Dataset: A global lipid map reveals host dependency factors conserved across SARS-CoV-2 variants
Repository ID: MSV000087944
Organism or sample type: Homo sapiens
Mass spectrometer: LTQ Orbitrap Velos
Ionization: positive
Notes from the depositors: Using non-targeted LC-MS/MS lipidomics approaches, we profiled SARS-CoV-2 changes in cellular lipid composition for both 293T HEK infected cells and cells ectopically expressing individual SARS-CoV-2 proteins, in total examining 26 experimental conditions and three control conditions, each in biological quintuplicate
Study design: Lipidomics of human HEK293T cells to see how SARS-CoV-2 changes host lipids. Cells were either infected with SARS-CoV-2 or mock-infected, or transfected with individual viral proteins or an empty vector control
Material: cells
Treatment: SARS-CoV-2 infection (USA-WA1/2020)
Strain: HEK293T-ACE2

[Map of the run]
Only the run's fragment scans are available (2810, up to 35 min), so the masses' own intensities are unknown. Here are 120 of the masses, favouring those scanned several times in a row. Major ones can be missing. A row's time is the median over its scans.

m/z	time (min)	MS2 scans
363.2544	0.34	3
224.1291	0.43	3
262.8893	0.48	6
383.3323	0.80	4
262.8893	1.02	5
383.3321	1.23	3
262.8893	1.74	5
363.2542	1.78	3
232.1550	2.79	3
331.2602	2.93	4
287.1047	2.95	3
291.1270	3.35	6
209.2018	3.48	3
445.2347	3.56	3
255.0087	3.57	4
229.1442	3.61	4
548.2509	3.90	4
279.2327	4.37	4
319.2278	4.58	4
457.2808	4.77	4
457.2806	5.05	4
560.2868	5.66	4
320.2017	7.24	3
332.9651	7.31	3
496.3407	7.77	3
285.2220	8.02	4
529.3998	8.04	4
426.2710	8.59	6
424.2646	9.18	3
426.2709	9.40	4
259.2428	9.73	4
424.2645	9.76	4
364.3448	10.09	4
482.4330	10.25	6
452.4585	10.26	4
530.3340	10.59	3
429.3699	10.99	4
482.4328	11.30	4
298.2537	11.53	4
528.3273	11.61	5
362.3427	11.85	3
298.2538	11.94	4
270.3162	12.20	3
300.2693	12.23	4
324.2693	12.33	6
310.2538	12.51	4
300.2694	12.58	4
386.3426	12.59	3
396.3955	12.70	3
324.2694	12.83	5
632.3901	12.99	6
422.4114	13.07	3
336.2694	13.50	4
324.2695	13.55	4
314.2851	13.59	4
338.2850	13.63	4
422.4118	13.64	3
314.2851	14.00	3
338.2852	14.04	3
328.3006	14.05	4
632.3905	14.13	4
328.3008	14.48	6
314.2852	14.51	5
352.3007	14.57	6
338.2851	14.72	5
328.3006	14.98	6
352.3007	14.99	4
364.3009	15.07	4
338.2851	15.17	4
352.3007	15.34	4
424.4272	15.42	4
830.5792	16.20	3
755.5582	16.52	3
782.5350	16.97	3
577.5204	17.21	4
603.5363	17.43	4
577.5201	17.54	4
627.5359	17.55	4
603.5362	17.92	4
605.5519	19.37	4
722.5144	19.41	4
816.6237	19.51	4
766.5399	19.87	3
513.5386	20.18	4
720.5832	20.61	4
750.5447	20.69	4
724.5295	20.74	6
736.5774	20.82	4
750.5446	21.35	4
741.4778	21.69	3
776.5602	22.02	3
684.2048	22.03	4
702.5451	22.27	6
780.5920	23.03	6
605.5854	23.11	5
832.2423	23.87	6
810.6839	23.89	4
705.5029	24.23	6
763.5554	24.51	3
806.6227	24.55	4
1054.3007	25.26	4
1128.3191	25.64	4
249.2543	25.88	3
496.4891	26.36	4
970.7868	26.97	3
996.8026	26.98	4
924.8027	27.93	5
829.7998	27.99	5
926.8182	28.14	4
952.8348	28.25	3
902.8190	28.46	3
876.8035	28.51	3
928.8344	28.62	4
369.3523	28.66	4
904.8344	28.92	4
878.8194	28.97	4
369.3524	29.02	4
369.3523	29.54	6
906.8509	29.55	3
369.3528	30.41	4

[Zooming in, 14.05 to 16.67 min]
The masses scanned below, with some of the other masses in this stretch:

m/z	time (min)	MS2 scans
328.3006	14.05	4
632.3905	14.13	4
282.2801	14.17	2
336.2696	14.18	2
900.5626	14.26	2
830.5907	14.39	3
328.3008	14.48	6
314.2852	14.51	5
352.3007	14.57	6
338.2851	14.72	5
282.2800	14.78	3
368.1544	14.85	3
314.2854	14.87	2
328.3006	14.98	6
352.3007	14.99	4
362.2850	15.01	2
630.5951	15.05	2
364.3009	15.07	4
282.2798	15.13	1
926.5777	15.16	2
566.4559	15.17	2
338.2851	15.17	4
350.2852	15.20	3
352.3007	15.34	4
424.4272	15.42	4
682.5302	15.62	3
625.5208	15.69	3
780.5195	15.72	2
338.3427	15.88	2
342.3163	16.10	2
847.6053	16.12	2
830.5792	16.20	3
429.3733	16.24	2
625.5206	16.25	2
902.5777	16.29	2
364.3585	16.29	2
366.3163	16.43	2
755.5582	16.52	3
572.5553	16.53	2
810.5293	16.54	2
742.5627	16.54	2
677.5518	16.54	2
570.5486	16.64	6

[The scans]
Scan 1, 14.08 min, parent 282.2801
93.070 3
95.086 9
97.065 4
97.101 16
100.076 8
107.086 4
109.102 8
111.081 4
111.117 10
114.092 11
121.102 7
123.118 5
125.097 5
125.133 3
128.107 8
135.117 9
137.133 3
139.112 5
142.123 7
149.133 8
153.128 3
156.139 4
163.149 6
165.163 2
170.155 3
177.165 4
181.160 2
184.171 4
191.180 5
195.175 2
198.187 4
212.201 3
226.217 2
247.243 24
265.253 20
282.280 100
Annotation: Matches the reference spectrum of FA 18:1 amide: C18H35NO, ion [M+H]+. Belongs to fatty acid amide.
Peaks: 282.280 C18H36NO+ precursor; 265.253 C18H33O+ (NH3 lost); 247.243 C18H31+ (H2O + NH3 lost); 226.217 C14H28NO+ (C4H8 lost); 212.201 C13H26NO+ (C5H10 lost); 198.187 C12H24NO+ (C6H12 lost); 195.175 C13H23O+ (C5H13N lost); 184.171 C11H22NO+ (C7H14 lost); 181.160 C12H21O+; 170.155 C10H20NO+; 165.163 C12H21+; 156.139 C9H18NO+; 153.128 C10H17O+; 149.133 C11H17+; 142.123 C8H16NO+; 139.112 C9H15O+; 137.133 C10H17+; 135.117 C10H15+; 128.107 C7H14NO+; 125.133 C9H17+; 125.097 C8H13O+; 123.118 C9H15+; 121.102 C9H13+; 114.092 C6H12NO+; 111.117 C8H15+; 111.081 C7H11O+; 109.102 C8H13+; 107.086 C8H11+; 100.076 C5H10NO+; 97.101 C7H13+; 97.065 C6H9O+; 95.086 C7H11+; 93.070 C7H9+

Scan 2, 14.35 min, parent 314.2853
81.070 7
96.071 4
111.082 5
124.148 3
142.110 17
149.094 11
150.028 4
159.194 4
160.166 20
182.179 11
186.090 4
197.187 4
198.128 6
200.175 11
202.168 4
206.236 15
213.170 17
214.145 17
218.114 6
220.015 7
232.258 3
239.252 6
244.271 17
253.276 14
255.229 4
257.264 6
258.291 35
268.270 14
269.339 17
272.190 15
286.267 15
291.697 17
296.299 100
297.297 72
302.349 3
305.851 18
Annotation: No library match. No confident formula. Small ions: 81.070 C6H9+.

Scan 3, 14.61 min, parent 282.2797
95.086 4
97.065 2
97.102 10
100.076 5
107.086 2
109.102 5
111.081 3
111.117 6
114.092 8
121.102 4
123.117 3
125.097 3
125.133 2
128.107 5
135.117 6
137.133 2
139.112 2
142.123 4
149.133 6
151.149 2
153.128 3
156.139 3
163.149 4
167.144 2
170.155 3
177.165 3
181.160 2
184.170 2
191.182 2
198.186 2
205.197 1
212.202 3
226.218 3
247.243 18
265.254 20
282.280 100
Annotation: FA 18:1 amide, C18H35NO, [M+H]+ (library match). The chain is known only by its carbons and double bonds. Compound class: fatty acid amide.
Peaks: 282.280 C18H36NO+ precursor; 265.254 C18H33O+ (NH3 lost); 247.243 C18H31+ (H2O + NH3 lost); 226.218 C14H28NO+ (C4H8 lost); 212.202 C13H26NO+ (C5H10 lost); 198.186 C12H24NO+ (C6H12 lost); 184.170 C11H22NO+ (C7H14 lost); 181.160 C12H21O+; 170.155 C10H20NO+; 167.144 C11H19O+; 156.139 C9H18NO+; 153.128 C10H17O+; 151.149 C11H19+; 149.133 C11H17+; 142.123 C8H16NO+; 139.112 C9H15O+; 137.133 C10H17+; 135.117 C10H15+; 128.107 C7H14NO+; 125.133 C9H17+; 125.097 C8H13O+; 123.117 C9H15+; 121.102 C9H13+; 114.092 C6H12NO+; 111.117 C8H15+; 111.081 C7H11O+; 109.102 C8H13+; 107.086 C8H11+; 100.076 C5H10NO+; 97.102 C7H13+; 97.065 C6H9O+; 95.086 C7H11+

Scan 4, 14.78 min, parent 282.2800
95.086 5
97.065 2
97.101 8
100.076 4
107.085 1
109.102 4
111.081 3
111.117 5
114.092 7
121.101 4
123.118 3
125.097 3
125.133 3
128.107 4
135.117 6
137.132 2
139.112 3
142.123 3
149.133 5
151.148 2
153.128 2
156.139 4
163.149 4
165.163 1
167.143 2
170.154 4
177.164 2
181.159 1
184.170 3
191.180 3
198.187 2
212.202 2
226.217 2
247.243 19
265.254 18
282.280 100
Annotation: C18H35NO, seen as [M+H]+: FA 18:1 amide. Double-bond position and branching are not determined. Class: fatty acid amide.
Peaks: 282.280 C18H36NO+ precursor; 265.254 C18H33O+ (NH3 lost); 247.243 C18H31+ (H2O + NH3 lost); 226.217 C14H28NO+ (C4H8 lost); 212.202 C13H26NO+ (C5H10 lost); 184.170 C11H22NO+ (C7H14 lost); 181.159 C12H21O+; 170.154 C10H20NO+; 167.143 C11H19O+; 165.163 C12H21+; 156.139 C9H18NO+; 153.128 C10H17O+; 151.148 C11H19+; 149.133 C11H17+; 142.123 C8H16NO+; 139.112 C9H15O+; 137.132 C10H17+; 135.117 C10H15+; 128.107 C7H14NO+; 125.133 C9H17+; 125.097 C8H13O+; 123.118 C9H15+; 121.101 C9H13+; 114.092 C6H12NO+; 111.117 C8H15+; 111.081 C7H11O+; 109.102 C8H13+; 107.085 C8H11+; 100.076 C5H10NO+; 97.101 C7H13+; 97.065 C6H9O+; 95.086 C7H11+

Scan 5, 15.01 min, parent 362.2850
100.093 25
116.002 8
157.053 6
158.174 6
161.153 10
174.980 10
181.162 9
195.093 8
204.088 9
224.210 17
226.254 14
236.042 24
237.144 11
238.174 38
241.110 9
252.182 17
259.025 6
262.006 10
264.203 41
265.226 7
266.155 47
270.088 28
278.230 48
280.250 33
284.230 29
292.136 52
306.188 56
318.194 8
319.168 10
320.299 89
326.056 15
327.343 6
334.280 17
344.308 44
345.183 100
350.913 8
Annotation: The ion is C26H36N+. This scan alone may not settle the call. Much of the strong signal is not assigned to this ion.

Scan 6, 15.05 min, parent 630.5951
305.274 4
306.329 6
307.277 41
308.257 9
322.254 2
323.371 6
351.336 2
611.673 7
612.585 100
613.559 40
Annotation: Reads as inorganic or metal-containing ion. This scan alone may not settle the call.

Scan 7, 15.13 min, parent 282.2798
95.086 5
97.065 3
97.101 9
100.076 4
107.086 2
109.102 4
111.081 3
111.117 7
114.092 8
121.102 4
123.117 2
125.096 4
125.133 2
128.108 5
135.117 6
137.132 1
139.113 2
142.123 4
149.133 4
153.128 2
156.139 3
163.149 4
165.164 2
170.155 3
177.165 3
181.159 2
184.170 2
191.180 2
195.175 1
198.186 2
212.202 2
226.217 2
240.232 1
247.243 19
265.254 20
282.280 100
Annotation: Lipid FA 18:1 amide (C18H35NO, [M+H]+), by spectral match. Double-bond position and branching are not determined. Belongs to fatty acid amide.
Peaks: 282.280 C18H36NO+ precursor; 265.254 C18H33O+ (NH3 lost); 247.243 C18H31+ (H2O + NH3 lost); 226.217 C14H28NO+ (C4H8 lost); 212.202 C13H26NO+ (C5H10 lost); 198.186 C12H24NO+ (C6H12 lost); 195.175 C13H23O+ (C5H13N lost); 184.170 C11H22NO+ (C7H14 lost); 181.159 C12H21O+; 170.155 C10H20NO+; 165.164 C12H21+; 156.139 C9H18NO+; 153.128 C10H17O+; 149.133 C11H17+; 142.123 C8H16NO+; 139.113 C9H15O+; 137.132 C10H17+; 135.117 C10H15+; 128.108 C7H14NO+; 125.133 C9H17+; 125.096 C8H13O+; 123.117 C9H15+; 121.102 C9H13+; 114.092 C6H12NO+; 111.117 C8H15+; 111.081 C7H11O+; 109.102 C8H13+; 107.086 C8H11+; 100.076 C5H10NO+; 97.101 C7H13+; 97.065 C6H9O+; 95.086 C7H11+

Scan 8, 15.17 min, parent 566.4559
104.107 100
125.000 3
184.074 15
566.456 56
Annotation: The ion is C30H65NO6P+. Likely class: Glycerophospholipids.
Peaks: 566.456 C30H65NO6P+ precursor; 184.074 C5H15NO4P+; 104.107 C5H14NO+

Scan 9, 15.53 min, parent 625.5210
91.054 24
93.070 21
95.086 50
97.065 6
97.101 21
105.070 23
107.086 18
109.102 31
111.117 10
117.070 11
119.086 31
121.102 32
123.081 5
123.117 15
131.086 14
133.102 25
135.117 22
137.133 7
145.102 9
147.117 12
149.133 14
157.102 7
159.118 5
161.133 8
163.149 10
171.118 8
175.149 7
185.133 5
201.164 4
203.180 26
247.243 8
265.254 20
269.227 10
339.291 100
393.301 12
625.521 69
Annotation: Likely formula C41H70O5 ([M+H-H2O]+, ion C41H69O4+). Likely class: Glycerolipids.
Peaks: 625.521 C41H69O4+ precursor; 393.301 C24H41O4+; 339.291 C21H39O3+; 269.227 C20H29+; 265.254 C18H33O+; 247.243 C18H31+; 203.180 C15H23+; 201.164 C15H21+; 185.133 C14H17+; 175.149 C13H19+; 171.118 C13H15+; 163.149 C12H19+; 161.133 C12H17+; 159.118 C12H15+; 157.102 C12H13+; 149.133 C11H17+; 147.117 C11H15+; 145.102 C11H13+; 137.133 C10H17+; 135.117 C10H15+; 133.102 C10H13+; 131.086 C10H11+; 123.117 C9H15+; 123.081 C8H11O+; 121.102 C9H13+; 119.086 C9H11+; 117.070 C9H9+; 111.117 C8H15+; 109.102 C8H13+; 107.086 C8H11+; 105.070 C8H9+; 97.101 C7H13+; 97.065 C6H9O+; 95.086 C7H11+; 93.070 C7H9+; 91.054 C7H7+

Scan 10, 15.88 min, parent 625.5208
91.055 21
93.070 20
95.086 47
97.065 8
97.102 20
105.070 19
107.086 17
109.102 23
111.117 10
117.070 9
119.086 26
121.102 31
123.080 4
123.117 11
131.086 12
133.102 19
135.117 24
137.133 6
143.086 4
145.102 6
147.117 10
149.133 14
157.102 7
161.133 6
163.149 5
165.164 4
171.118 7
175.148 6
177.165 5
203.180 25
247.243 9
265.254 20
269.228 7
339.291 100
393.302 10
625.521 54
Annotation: The ion is C41H69O4+. Likely class: Glycerolipids.
Peaks: 625.521 C41H69O4+ precursor; 393.302 C24H41O4+; 339.291 C21H39O3+; 265.254 C18H33O+; 247.243 C18H31+; 203.180 C15H23+; 177.165 C13H21+; 175.148 C13H19+; 171.118 C13H15+; 165.164 C12H21+; 163.149 C12H19+; 161.133 C12H17+; 157.102 C12H13+; 149.133 C11H17+; 147.117 C11H15+; 145.102 C11H13+; 143.086 C11H11+; 137.133 C10H17+; 135.117 C10H15+; 133.102 C10H13+; 131.086 C10H11+; 123.117 C9H15+; 123.080 C8H11O+; 121.102 C9H13+; 119.086 C9H11+; 117.070 C9H9+; 111.117 C8H15+; 109.102 C8H13+; 107.086 C8H11+; 105.070 C8H9+; 97.102 C7H13+; 97.065 C6H9O+; 95.086 C7H11+; 93.070 C7H9+; 91.055 C7H7+

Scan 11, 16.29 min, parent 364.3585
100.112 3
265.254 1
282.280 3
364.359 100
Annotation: Likely formula C24H45NO ([M+H]+, ion C24H46NO+).
Peaks: 364.359 C24H46NO+ precursor; 282.280 C18H36NO+ (C6H10 lost); 265.254 C18H33O+ (C6H13N lost); 100.112 C6H14N+

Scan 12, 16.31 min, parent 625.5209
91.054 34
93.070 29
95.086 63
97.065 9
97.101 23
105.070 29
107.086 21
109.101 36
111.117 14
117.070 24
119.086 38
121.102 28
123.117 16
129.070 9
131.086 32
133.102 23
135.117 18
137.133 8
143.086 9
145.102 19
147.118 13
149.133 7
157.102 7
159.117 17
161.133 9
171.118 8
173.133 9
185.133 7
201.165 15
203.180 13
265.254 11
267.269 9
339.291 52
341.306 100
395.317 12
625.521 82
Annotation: The ion is C41H69O4+. Likely class: Glycerolipids.
Peaks: 625.521 C41H69O4+ precursor; 395.317 C24H43O4+; 341.306 C21H41O3+; 339.291 C21H39O3+; 267.269 C18H35O+; 265.254 C18H33O+; 203.180 C15H23+; 201.165 C15H21+; 185.133 C14H17+; 173.133 C13H17+; 171.118 C13H15+; 161.133 C12H17+; 159.117 C12H15+; 157.102 C12H13+; 149.133 C11H17+; 147.118 C11H15+; 145.102 C11H13+; 143.086 C11H11+; 137.133 C10H17+; 135.117 C10H15+; 133.102 C10H13+; 131.086 C10H11+; 129.070 C10H9+; 123.117 C9H15+; 121.102 C9H13+; 119.086 C9H11+; 117.070 C9H9+; 111.117 C8H15+; 109.101 C8H13+; 107.086 C8H11+; 105.070 C8H9+; 97.101 C7H13+; 97.065 C6H9O+; 95.086 C7H11+; 93.070 C7H9+; 91.054 C7H7+

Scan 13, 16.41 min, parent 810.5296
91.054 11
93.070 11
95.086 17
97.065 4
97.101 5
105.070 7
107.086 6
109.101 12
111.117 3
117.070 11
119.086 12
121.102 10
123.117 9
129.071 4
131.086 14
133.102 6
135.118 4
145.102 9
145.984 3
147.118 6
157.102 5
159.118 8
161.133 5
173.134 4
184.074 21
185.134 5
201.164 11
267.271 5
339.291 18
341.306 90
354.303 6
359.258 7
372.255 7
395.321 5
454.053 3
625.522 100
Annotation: [M+H]+ of PS 38:5, C44H76NO10P (rule-based lipid annotation). Only the total of carbons and double bonds is known.
Peaks: 625.522 C41H69O4+; 372.255 C23H34NO3+; 341.306 C21H41O3+; 339.291 C21H39O3+; 201.164 C15H21+; 161.133 C12H17+; 159.118 C12H15+; 157.102 C12H13+; 147.118 C11H15+; 145.102 C11H13+; 135.118 C10H15+; 133.102 C10H13+; 131.086 C10H11+; 129.071 C10H9+; 123.117 C9H15+; 121.102 C9H13+; 119.086 C9H11+; 117.070 C9H9+; 109.101 C8H13+; 107.086 C8H11+; 105.070 C8H9+; 97.101 C7H13+; 97.065 C6H9O+; 95.086 C7H11+; 93.070 C7H9+; 91.054 C7H7+

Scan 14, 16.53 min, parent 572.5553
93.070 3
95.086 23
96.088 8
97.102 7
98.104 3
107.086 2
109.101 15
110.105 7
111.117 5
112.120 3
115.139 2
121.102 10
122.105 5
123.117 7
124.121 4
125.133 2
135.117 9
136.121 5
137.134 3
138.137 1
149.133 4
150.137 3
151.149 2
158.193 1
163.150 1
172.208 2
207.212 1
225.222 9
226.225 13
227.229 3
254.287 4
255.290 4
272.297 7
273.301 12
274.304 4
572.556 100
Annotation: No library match. No confident formula. Small ions: 151.149 C11H19+, 149.133 C11H17+, 135.117 C10H15+, 125.133 C9H17+, 123.117 C9H15+, 121.102 C9H13+, 111.117 C8H15+, 109.101 C8H13+, 107.086 C8H11+, 97.102 C7H13+, 95.086 C7H11+, 93.070 C7H9+.

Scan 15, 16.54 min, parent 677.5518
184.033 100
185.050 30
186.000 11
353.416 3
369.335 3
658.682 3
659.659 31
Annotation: Reads as inorganic or metal-containing ion. This scan alone may not settle the call.

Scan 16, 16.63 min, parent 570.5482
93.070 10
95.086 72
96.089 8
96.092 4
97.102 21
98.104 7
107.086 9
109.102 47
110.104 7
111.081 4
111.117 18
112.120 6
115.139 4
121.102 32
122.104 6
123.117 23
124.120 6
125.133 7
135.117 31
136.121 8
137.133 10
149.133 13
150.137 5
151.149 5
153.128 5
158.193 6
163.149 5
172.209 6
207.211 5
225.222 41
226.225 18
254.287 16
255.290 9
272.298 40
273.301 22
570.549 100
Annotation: Best ion formula, uncertain: C35H72NO4+. This scan alone may not settle the call.
Peaks: 570.549 C35H72NO4+ precursor; 225.222 C15H29O+; 207.211 C15H27+; 163.149 C12H19+; 153.128 C10H17O+; 151.149 C11H19+; 149.133 C11H17+; 137.133 C10H17+; 135.117 C10H15+; 125.133 C9H17+; 123.117 C9H15+; 121.102 C9H13+; 111.117 C8H15+; 111.081 C7H11O+; 109.102 C8H13+; 107.086 C8H11+; 97.102 C7H13+; 95.086 C7H11+; 93.070 C7H9+

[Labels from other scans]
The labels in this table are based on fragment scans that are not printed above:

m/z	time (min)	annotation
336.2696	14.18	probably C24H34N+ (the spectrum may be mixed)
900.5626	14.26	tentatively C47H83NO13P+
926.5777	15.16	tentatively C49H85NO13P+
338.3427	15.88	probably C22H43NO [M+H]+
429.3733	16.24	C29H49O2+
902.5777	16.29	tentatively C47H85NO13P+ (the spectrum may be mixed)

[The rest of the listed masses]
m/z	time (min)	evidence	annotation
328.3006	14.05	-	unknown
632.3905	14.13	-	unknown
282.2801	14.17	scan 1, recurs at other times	putatively FA 18:1 amide, C18H35NO [M+H]+, usually a lab contaminant (perhaps background, or a peak's tail)
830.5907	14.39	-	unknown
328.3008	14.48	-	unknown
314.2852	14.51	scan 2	unknown
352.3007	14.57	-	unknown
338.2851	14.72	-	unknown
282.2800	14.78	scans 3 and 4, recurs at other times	putatively FA 18:1 amide, C18H35NO [M+H]+, usually a lab contaminant (perhaps background, or a peak's tail)
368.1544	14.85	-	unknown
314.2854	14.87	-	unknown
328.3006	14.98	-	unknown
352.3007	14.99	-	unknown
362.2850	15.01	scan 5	probably C26H36N+ (the spectrum may be mixed)
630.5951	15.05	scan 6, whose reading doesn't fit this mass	unknown
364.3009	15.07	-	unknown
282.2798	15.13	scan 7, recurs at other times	putatively FA 18:1 amide, C18H35NO [M+H]+, usually a lab contaminant (perhaps background, or a peak's tail)
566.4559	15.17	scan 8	C30H65NO6P+
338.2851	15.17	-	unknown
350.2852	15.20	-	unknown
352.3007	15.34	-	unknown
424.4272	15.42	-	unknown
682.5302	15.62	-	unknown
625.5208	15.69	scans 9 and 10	probably C41H70O5 [M+H-H2O]+
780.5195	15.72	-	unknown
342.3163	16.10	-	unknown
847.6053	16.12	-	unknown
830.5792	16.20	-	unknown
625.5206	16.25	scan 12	C41H69O4+
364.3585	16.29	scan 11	probably C24H45NO [M+H]+
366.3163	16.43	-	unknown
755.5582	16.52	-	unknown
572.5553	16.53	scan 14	unknown
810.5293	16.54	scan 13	PS 38:5, C44H76NO10P [M+H]+
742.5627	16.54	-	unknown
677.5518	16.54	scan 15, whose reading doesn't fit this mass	unknown
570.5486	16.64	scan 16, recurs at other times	tentatively C35H72NO4+ (perhaps background, or a peak's tail)